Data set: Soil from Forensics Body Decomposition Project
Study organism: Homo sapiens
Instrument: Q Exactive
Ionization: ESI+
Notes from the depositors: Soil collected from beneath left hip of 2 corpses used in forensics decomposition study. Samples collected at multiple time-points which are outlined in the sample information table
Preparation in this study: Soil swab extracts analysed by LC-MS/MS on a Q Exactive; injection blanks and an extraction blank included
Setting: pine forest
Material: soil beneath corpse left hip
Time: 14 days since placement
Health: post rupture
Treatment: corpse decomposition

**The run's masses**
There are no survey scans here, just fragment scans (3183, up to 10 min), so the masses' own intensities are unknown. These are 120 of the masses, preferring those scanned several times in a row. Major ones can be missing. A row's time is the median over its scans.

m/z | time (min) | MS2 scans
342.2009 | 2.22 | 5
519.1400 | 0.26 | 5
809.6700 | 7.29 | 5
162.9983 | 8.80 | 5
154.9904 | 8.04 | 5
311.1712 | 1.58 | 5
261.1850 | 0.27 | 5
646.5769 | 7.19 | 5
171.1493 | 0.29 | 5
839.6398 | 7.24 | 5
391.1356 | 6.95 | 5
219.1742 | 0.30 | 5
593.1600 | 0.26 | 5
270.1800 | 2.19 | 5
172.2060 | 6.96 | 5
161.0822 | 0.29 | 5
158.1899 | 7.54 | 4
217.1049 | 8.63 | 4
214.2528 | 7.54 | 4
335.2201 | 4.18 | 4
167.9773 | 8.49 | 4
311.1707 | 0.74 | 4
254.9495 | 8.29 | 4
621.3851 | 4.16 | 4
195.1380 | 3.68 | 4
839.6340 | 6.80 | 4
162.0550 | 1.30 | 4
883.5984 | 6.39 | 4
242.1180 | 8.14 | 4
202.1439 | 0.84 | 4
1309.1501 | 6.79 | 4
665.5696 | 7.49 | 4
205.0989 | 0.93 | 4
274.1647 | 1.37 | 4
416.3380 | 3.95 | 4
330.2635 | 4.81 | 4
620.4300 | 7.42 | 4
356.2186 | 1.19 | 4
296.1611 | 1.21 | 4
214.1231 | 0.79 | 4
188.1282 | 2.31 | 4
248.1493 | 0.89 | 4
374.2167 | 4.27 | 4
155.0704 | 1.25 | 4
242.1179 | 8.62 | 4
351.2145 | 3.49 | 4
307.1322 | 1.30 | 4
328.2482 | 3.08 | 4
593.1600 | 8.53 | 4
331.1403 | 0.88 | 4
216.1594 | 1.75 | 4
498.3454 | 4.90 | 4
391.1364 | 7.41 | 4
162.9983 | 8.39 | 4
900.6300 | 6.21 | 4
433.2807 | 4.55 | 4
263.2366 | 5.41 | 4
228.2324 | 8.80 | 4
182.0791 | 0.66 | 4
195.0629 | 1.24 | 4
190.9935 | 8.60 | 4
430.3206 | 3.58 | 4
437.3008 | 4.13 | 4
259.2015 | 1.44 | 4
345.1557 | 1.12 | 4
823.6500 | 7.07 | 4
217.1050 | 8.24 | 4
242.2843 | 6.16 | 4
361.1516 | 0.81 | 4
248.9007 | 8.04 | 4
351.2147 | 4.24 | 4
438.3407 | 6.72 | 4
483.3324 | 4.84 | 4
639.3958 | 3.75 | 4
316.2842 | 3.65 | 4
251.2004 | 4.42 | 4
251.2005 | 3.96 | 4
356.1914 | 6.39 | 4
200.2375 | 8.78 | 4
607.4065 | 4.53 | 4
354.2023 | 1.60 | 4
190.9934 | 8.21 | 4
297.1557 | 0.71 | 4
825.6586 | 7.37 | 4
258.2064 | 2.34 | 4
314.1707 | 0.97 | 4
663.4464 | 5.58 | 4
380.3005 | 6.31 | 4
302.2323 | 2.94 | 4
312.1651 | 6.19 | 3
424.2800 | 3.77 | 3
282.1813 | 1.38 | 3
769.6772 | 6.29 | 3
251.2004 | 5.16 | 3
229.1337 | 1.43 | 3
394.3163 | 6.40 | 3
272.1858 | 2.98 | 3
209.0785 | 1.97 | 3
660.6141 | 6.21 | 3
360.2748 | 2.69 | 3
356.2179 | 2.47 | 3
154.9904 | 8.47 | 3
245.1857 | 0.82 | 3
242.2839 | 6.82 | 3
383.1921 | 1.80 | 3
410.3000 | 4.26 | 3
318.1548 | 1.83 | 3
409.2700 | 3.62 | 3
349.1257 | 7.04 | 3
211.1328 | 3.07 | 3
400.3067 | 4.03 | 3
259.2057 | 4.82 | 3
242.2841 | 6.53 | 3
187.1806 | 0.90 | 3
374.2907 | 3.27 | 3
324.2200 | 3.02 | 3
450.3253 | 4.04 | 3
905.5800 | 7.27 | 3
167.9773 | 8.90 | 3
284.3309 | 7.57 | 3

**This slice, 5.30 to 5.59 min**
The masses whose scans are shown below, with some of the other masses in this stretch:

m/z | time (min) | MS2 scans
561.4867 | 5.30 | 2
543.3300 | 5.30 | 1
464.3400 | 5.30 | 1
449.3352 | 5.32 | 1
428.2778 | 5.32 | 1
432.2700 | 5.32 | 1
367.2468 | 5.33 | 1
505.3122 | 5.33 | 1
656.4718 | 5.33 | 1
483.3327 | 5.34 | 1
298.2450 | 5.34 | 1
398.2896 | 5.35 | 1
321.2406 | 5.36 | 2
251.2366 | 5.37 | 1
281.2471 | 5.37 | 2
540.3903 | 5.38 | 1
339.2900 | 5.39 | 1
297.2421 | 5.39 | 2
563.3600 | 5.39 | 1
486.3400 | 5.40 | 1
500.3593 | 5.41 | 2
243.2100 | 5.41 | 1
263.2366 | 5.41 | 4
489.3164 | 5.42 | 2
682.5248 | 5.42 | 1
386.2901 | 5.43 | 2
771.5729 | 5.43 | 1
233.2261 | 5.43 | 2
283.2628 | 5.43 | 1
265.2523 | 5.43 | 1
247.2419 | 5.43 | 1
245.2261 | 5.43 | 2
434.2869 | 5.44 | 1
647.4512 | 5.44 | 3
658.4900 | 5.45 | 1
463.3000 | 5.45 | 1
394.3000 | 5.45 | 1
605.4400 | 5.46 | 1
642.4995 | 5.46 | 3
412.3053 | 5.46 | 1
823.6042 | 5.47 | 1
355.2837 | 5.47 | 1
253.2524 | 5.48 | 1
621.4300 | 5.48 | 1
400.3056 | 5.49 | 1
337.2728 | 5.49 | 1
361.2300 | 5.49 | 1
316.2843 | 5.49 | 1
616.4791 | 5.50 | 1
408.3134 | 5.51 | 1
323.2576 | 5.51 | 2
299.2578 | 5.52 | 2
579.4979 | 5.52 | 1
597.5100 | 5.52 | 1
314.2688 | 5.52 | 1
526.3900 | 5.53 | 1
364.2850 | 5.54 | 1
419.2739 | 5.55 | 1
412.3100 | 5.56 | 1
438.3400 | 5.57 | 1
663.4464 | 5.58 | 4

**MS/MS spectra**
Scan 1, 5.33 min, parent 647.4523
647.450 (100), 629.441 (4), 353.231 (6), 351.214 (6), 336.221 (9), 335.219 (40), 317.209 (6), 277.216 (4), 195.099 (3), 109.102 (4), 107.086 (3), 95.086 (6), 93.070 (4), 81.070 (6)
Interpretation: Tentative composition C36H64NaO8+. This scan alone may not settle the call.
Fragment ions:
  81.070 C6H9+
  93.070 C7H9+
  95.086 C7H11+
  107.086 C8H11+
  109.102 C8H13+
  195.099 C9H16NaO3+
  277.216 C18H29O2+
  317.209 C18H30NaO3+
  335.219 C18H32NaO4+
  351.214 C18H32NaO5+
  353.231 C18H34NaO5+
  629.441 C36H62NaO7+ (loss of H2O)
  647.450 C36H64NaO8+ (precursor)

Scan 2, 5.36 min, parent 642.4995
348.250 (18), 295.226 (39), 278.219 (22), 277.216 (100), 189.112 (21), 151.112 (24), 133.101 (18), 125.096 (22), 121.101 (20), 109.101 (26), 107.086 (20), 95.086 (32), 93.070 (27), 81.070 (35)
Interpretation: By mass alone: 109.101 C8H13+, 107.086 C8H11+, 95.086 C7H11+, 93.070 C7H9+, 81.070 C6H9+.

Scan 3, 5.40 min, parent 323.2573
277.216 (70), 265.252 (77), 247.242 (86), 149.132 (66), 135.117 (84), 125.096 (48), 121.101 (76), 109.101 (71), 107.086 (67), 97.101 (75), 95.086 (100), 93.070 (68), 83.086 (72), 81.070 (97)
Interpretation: Tentative composition C18H36NaO3+.
Fragment ions:
  81.070 C6H9+
  83.086 C6H11+
  93.070 C7H9+
  95.086 C7H11+
  97.101 C7H13+
  107.086 C8H11+
  109.101 C8H13+
  135.117 C10H15+
  149.132 C11H17+
  247.242 C18H31+
  265.252 C18H33O+

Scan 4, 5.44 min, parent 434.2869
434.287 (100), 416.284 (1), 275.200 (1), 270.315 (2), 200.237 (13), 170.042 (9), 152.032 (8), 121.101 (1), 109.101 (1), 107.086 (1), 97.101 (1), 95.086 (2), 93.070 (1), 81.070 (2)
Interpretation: A weak lead: FA 18:1 amide of glutamic acid, C23H41NO5, [M+Na]+. This ion alone may not settle the call.
Fragment ions:
  81.070 C6H9+
  93.070 C7H9+
  95.086 C7H11+
  97.101 C7H13+
  107.086 C8H11+
  109.101 C8H13+
  152.032 C5H7NNaO3+
  170.042 C5H9NNaO4+
  200.237 C13H30N+
  275.200 C18H27O2+
  434.287 C23H41NNaO5+ (precursor)

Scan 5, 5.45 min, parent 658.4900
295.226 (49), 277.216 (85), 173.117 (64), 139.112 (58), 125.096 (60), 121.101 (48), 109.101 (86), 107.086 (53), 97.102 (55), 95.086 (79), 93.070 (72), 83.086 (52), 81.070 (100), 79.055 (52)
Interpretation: Tentative composition C36H68NO9+. This ion alone may not settle the call.
Fragment ions:
  79.055 C6H7+
  81.070 C6H9+
  83.086 C6H11+
  93.070 C7H9+
  95.086 C7H11+
  97.102 C7H13+
  107.086 C8H11+
  109.101 C8H13+
  139.112 C9H15O+
  173.117 C9H17O3+
  277.216 C18H29O2+
  295.226 C18H31O3+

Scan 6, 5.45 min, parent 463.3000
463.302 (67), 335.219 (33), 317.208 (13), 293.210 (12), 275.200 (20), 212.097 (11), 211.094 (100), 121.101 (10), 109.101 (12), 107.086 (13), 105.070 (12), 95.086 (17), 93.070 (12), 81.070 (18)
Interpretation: By mass alone: 109.101 C8H13+, 107.086 C8H11+, 105.070 C8H9+, 95.086 C7H11+, 93.070 C7H9+, 81.070 C6H9+.

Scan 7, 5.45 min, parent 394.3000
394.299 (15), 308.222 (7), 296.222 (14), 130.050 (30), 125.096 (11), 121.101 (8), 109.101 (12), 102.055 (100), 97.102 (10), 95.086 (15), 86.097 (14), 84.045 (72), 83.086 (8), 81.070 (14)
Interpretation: By mass alone: 130.050 C5H8NO3+, 109.101 C8H13+, 102.055 C4H8NO2+, 97.102 C7H13+, 95.086 C7H11+, 86.097 C5H12N+, 84.045 C4H6NO+, 83.086 C6H11+, 81.070 C6H9+. Possible markers: 84.045 (glutamate or glutamine fragment). Tentative formulas, best first: C20H44NO4S+ 0.08.

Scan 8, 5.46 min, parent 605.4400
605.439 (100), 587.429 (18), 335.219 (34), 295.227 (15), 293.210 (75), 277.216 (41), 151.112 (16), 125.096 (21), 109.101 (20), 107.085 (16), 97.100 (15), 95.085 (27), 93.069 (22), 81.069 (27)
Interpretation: The ion is C36H61O7+.
Fragment ions:
  81.069 C6H9+
  93.069 C7H9+
  109.101 C8H13+
  151.112 C10H15O+
  277.216 C18H29O2+
  295.227 C18H31O3+
  605.439 C36H61O7+ (precursor)

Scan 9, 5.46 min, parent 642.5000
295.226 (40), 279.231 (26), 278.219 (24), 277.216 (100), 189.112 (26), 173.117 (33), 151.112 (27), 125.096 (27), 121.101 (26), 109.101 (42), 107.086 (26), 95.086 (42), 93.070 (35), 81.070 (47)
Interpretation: By mass alone: 173.117 C9H17O3+, 109.101 C8H13+, 107.086 C8H11+, 95.086 C7H11+, 93.070 C7H9+, 81.070 C6H9+.

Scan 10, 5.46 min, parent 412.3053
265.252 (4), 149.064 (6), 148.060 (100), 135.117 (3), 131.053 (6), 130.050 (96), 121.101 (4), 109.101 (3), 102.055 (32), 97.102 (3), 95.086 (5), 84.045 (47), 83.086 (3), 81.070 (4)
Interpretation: Elutes with scan 4, and the two masses fit one molecule, C23H41NO5, as [M+Na]+ there and [M+H]+ here. That would make the ion C23H42NO5+.
Fragment ions:
  81.070 C6H9+
  84.045 C4H6NO+
  95.086 C7H11+
  102.055 C4H8NO2+
  130.050 C5H8NO3+
  148.060 C5H10NO4+
  265.252 C18H33O+

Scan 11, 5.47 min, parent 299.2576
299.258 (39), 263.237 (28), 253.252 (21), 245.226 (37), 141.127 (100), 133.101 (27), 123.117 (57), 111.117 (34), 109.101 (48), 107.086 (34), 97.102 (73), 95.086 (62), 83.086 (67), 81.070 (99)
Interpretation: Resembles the [M+H]+ spectrum of FA 18:2 (m/z 281.2475); the precursor differs by +H2O. That gives C18H35O3+. The formula is firmer than the structure.
Fragment ions:
  81.070 C6H9+
  83.086 C6H11+
  95.086 C7H11+
  97.102 C7H13+
  107.086 C8H11+
  109.101 C8H13+
  111.117 C8H15+
  123.117 C9H15+
  141.127 C9H17O+
  245.226 C18H29+ (loss of 3 H2O)
  263.237 C18H31O+ (loss of 2 H2O)
  299.258 C18H35O3+ (precursor)

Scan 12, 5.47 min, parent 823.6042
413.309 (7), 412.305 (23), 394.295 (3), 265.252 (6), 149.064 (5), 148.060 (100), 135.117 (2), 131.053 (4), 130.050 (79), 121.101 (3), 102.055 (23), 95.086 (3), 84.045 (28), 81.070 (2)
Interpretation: Appears at about the same time as scan 4, and the two masses fit one molecule, C23H41NO5, as [M+Na]+ there and [2M+H]+ here. A weak lead: FA 18:1 amide of glutamic acid, C23H41NO5, [2M+H]+. This ion alone may not settle the call.
Fragment ions:
  84.045 C4H6NO+
  102.055 C4H8NO2+
  130.050 C5H8NO3+
  148.060 C5H10NO4+
  265.252 C18H33O+
  412.305 C23H42NO5+

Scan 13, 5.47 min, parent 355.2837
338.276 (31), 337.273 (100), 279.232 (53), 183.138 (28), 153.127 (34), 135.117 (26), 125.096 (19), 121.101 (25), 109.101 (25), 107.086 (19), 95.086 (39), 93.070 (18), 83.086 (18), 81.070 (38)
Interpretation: Likely formula C21H38O4 ([M+H]+, ion C21H39O4+).
Fragment ions:
  81.070 C6H9+
  83.086 C6H11+
  93.070 C7H9+
  95.086 C7H11+
  107.086 C8H11+
  109.101 C8H13+
  135.117 C10H15+
  153.127 C10H17O+
  183.138 C11H19O2+
  279.232 C18H31O2+ (loss of C3H8O2)
  337.273 C21H37O3+ (loss of H2O)

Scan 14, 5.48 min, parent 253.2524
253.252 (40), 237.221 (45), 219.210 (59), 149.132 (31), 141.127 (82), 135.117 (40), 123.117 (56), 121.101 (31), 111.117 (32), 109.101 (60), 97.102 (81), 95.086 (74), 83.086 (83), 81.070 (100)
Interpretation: The ion is C17H33O+.
Fragment ions:
  81.070 C6H9+
  83.086 C6H11+
  95.086 C7H11+
  97.102 C7H13+
  109.101 C8H13+
  111.117 C8H15+
  123.117 C9H15+
  135.117 C10H15+
  141.127 C9H17O+
  219.210 C16H27+
  237.221 C16H29O+ (loss of CH4)
  253.252 C17H33O+ (precursor)

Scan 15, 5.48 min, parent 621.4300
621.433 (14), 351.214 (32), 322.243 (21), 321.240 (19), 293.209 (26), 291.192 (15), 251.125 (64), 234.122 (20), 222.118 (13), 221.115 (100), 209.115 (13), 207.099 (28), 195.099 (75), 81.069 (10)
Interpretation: By mass alone: 81.069 C6H9+.

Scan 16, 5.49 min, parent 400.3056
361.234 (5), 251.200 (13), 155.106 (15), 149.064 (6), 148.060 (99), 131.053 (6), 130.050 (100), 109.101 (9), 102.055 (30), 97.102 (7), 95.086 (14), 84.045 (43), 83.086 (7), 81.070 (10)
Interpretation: C22H41NO5, [M+H]+, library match (level 2). SMILES CCCCCCCCCCCCCCCCC(=O)NC(CCC(=O)O)C(=O)O Chain isomers are possible.
Fragment ions:
  81.070 C6H9+
  83.086 C6H11+
  84.045 C4H6NO+
  95.086 C7H11+
  97.102 C7H13+
  102.055 C4H8NO2+
  109.101 C8H13+
  130.050 C5H8NO3+
  148.060 C5H10NO4+

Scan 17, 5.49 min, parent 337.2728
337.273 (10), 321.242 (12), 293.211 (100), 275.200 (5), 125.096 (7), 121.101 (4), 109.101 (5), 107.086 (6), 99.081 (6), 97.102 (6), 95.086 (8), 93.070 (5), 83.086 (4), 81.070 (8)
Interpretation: Appears at about the same time as scan 13, and the two masses fit one molecule, C21H38O4, as [M+H]+ there and [M+H-H2O]+ here. The ion is then C21H37O3+.
Fragment ions:
  81.070 C6H9+
  83.086 C6H11+
  93.070 C7H9+
  95.086 C7H11+
  97.102 C7H13+
  99.081 C6H11O+
  107.086 C8H11+
  109.101 C8H13+
  275.200 C18H27O2+
  293.211 C18H29O3+ (loss of C3H8)
  321.242 C20H33O3+ (loss of CH4)
  337.273 C21H37O3+ (precursor)

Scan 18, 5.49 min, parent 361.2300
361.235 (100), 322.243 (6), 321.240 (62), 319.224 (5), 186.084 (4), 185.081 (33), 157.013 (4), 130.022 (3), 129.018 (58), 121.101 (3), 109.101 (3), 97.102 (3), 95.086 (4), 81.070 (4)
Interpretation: By mass alone: 109.101 C8H13+, 95.086 C7H11+, 81.070 C6H9+.

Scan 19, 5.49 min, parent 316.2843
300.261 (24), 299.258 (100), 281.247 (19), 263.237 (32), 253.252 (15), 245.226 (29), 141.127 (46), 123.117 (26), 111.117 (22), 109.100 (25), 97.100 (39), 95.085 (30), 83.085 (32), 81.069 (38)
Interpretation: Likely formula C18H34O3 ([M+NH4]+, ion C18H38NO3+). Likely class: Fatty Acyls.
Ranked candidates for C18H34O3 [M+NH4]+:
  FA 18:1+1O, CCCCCCCCC1OC1CCCCCCCC(=O)O (29%)
  10-Oxooctadecanoic acid, CCCCCCCCC(=O)CCCCCCCCC(=O)O (25%)
  9-Oxooctadecanoic acid, CCCCCCCCCC(=O)CCCCCCCC(=O)O (4%)
  none of these (42%)
Fragment ions:
  81.069 C6H9+
  83.085 C6H11+
  111.117 C8H15+
  123.117 C9H15+
  141.127 C9H17O+
  245.226 C18H29+
  253.252 C17H33O+ (loss of CH5NO2)
  263.237 C18H31O+ (loss of 2 H2O + NH3)
  281.247 C18H33O2+ (loss of H2O + NH3)
  299.258 C18H35O3+ (loss of NH3)

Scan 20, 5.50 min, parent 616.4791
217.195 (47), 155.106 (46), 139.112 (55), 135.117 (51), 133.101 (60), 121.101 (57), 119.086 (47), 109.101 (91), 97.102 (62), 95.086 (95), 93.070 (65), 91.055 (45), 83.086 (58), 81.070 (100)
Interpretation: Tentative formulas, best first: C34H66NO8+ 0.62. Assuming C34H66NO8+: fragments: 217.195 C16H25+, 155.106 C9H15O2+, 139.112 C9H15O+, 135.117 C10H15+, 119.086 C9H11+, 109.101 C8H13+, 97.102 C7H13+, 95.086 C7H11+, 93.070 C7H9+, 91.055 C7H7+, 83.086 C6H11+, 81.070 C6H9+.

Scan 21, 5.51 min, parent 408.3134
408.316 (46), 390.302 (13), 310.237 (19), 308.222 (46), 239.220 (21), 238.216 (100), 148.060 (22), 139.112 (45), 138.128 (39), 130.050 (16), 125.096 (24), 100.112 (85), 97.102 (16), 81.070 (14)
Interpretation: By mass alone: 139.112 C9H15O+, 138.128 C9H16N+, 130.050 C5H8NO3+, 100.112 C6H14N+, 97.102 C7H13+, 81.070 C6H9+.

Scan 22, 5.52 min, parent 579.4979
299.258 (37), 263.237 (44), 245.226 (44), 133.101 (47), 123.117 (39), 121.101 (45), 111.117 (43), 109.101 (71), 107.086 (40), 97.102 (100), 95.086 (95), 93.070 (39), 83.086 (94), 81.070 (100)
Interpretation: The ion is C36H67O5+. This ion alone may not settle the call.
Fragment ions:
  81.070 C6H9+
  83.086 C6H11+
  93.070 C7H9+
  95.086 C7H11+
  97.102 C7H13+
  107.086 C8H11+
  109.101 C8H13+
  111.117 C8H15+
  123.117 C9H15+
  245.226 C18H29+
  263.237 C18H31O+
  299.258 C18H35O3+

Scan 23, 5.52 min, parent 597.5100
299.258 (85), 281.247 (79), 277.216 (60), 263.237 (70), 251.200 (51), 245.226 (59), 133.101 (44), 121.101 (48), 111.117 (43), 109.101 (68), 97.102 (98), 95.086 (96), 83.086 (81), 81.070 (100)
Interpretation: Elutes with scan 19, and the two masses fit one molecule, C18H34O3, as [M+NH4]+ there and [2M+H]+ here. That would make the ion C36H69O6+.
Fragment ions:
  81.070 C6H9+
  83.086 C6H11+
  95.086 C7H11+
  97.102 C7H13+
  109.101 C8H13+
  111.117 C8H15+
  245.226 C18H29+
  251.200 C16H27O2+
  263.237 C18H31O+
  277.216 C18H29O2+
  281.247 C18H33O2+
  299.258 C18H35O3+

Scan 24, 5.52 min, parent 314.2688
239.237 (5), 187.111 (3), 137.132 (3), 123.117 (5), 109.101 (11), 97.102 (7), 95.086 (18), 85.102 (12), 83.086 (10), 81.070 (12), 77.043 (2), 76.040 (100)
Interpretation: C18H35NO3, seen as [M+H]+. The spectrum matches N-palmitoylglycine, CCCCCCCCCCCCCCCC(=O)NCC(=O)O (MSI level 2). The spectrum does not place double bonds or branches. Compound class: Organic acids and derivatives > Carboxylic acids and derivatives.
Fragment ions:
  76.040 C2H6NO2+
  81.070 C6H9+
  83.086 C6H11+
  85.102 C6H13+
  95.086 C7H11+
  97.102 C7H13+
  109.101 C8H13+
  123.117 C9H15+
  137.132 C10H17+
  239.237 C16H31O+ (loss of C2H5NO2)

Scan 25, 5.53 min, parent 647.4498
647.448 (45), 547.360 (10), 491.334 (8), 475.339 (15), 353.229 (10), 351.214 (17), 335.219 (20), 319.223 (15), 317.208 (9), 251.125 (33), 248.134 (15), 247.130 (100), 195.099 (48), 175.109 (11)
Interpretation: Likely formula C36H64O8 ([M+Na]+, ion C36H64NaO8+). This scan alone may not settle the call.
Fragment ions:
  175.109 C10H16NaO+
  195.099 C9H16NaO3+
  247.130 C13H20NaO3+
  251.125 C12H20NaO4+
  317.208 C18H30NaO3+
  335.219 C18H32NaO4+
  351.214 C18H32NaO5+
  353.229 C18H34NaO5+
  475.339 C27H48NaO5+
  491.334 C27H48NaO6+
  547.360 C30H52NaO7+
  647.448 C36H64NaO8+ (precursor)

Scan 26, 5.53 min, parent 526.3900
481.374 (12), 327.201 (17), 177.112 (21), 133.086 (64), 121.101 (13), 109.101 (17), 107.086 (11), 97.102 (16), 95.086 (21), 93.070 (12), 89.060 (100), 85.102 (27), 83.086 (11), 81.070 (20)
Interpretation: By mass alone: 109.101 C8H13+, 107.086 C8H11+, 97.102 C7H13+, 95.086 C7H11+, 93.070 C7H9+, 89.060 C4H9O2+, 85.102 C6H13+, 83.086 C6H11+, 81.070 C6H9+. Possible markers: 89.060 (polyethylene glycol unit).

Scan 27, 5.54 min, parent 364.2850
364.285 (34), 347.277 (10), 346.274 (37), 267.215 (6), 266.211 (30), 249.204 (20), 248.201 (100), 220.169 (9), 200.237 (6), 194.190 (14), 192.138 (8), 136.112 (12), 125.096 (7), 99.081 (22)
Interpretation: Likely formula C22H37NO3 ([M+H]+, ion C22H38NO3+).
Fragment ions:
  99.081 C6H11O+
  136.112 C9H14N+
  192.138 C12H18NO+
  194.190 C13H24N+
  200.237 C13H30N+
  220.169 C14H22NO+
  248.201 C16H26NO+
  266.211 C16H28NO2+ (loss of C6H10O)
  346.274 C22H36NO2+ (loss of H2O)
  364.285 C22H38NO3+ (precursor)

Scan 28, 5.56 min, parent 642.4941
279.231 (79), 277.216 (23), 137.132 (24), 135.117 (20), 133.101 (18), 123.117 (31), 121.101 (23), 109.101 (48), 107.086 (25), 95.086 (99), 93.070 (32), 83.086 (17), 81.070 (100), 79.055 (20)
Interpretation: Likely formula C36H64O8 ([M+NH4]+, ion C36H68NO8+).
Fragment ions:
  79.055 C6H7+
  81.070 C6H9+
  83.086 C6H11+
  93.070 C7H9+
  95.086 C7H11+
  107.086 C8H11+
  109.101 C8H13+
  123.117 C9H15+
  135.117 C10H15+
  137.132 C10H17+
  277.216 C18H29O2+
  279.231 C18H31O2+

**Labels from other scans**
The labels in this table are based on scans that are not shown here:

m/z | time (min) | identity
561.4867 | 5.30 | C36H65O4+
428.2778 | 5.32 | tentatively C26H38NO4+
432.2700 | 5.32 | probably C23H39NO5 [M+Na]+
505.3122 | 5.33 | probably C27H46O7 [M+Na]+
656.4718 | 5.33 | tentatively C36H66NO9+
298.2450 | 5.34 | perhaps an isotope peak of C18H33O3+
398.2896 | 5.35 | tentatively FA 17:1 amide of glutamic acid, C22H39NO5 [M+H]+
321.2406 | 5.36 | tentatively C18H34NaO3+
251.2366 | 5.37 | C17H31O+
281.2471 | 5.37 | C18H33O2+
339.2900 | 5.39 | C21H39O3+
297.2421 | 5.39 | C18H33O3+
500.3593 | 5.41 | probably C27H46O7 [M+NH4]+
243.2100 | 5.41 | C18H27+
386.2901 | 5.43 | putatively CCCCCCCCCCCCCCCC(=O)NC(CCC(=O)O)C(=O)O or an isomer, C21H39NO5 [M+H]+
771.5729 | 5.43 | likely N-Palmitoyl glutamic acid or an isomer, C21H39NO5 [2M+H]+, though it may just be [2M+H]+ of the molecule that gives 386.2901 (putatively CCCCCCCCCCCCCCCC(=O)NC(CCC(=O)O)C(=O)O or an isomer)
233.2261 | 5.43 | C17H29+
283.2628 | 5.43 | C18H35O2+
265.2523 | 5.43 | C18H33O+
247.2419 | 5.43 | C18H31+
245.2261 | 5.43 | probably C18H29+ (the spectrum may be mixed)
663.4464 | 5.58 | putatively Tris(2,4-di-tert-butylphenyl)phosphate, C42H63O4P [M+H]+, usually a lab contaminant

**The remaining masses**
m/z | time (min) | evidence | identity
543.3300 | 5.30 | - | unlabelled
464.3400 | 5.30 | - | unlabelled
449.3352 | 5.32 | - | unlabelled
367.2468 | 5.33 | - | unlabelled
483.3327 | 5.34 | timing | probably [M+H]+ of the molecule that gives 500.3593 (C27H46O7)
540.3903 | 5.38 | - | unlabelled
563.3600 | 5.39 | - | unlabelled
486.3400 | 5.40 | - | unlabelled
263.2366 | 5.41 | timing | probably [M+H-2H2O]+ of the molecule that gives 316.2843 (C18H34O3)
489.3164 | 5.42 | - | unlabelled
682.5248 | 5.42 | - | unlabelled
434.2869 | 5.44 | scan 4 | tentatively FA 18:1 amide of glutamic acid, C23H41NO5 [M+Na]+
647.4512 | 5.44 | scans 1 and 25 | probably C36H64O8 [M+Na]+
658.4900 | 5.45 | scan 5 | tentatively C36H68NO9+
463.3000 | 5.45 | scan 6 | unlabelled
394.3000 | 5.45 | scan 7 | unlabelled
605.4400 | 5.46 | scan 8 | C36H61O7+
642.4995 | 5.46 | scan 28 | probably C36H64O8 [M+NH4]+
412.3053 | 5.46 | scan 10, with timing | probably [M+H]+ of the molecule that gives 434.2869 (tentatively FA 18:1 amide of glutamic acid)
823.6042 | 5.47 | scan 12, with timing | probably [2M+H]+ of the molecule that gives 434.2869 (tentatively FA 18:1 amide of glutamic acid)
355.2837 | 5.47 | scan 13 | probably C21H38O4 [M+H]+
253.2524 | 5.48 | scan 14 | C17H33O+
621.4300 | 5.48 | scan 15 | unlabelled
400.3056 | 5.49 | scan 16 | putatively CCCCCCCCCCCCCCCCC(=O)NC(CCC(=O)O)C(=O)O or an isomer, C22H41NO5 [M+H]+
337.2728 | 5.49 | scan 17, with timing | probably [M+H-H2O]+ of the molecule that gives 355.2837 (C21H38O4)
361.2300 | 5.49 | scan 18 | unlabelled
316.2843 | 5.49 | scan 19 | probably C18H34O3 [M+NH4]+
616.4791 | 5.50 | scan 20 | unlabelled
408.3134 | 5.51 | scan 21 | unlabelled
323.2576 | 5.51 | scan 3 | tentatively C18H36NaO3+
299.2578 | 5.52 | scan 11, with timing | probably [M+H]+ of the molecule that gives 316.2843 (C18H34O3)
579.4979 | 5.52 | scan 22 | probably C36H67O5+
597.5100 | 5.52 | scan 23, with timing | probably [2M+H]+ of the molecule that gives 316.2843 (C18H34O3)
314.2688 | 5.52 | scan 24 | putatively N-palmitoylglycine or an isomer, C18H35NO3 [M+H]+
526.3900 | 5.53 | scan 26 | unlabelled
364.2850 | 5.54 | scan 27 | probably C22H37NO3 [M+H]+
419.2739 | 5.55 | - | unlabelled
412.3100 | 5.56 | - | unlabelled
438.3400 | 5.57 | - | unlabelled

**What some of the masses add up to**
- At 5.41 min, 2 masses probably come from one molecule, C27H46O7: 500.3593 [M+NH4]+ and 483.3327 [M+H]+.
- At 5.44 min, 3 masses probably come from one molecule, tentatively FA 18:1 amide of glutamic acid (C23H41NO5): 434.2869 [M+Na]+, 412.3053 [M+H]+ and 823.6042 [2M+H]+.
- At 5.47 min, 2 masses probably come from one molecule, C21H38O4: 355.2837 [M+H]+ and 337.2728 [M+H-H2O]+.
- At 5.49 min, 4 masses probably come from one molecule, C18H34O3: 316.2843 [M+NH4]+, 299.2578 [M+H]+, 263.2366 [M+H-2H2O]+ and 597.5100 [2M+H]+.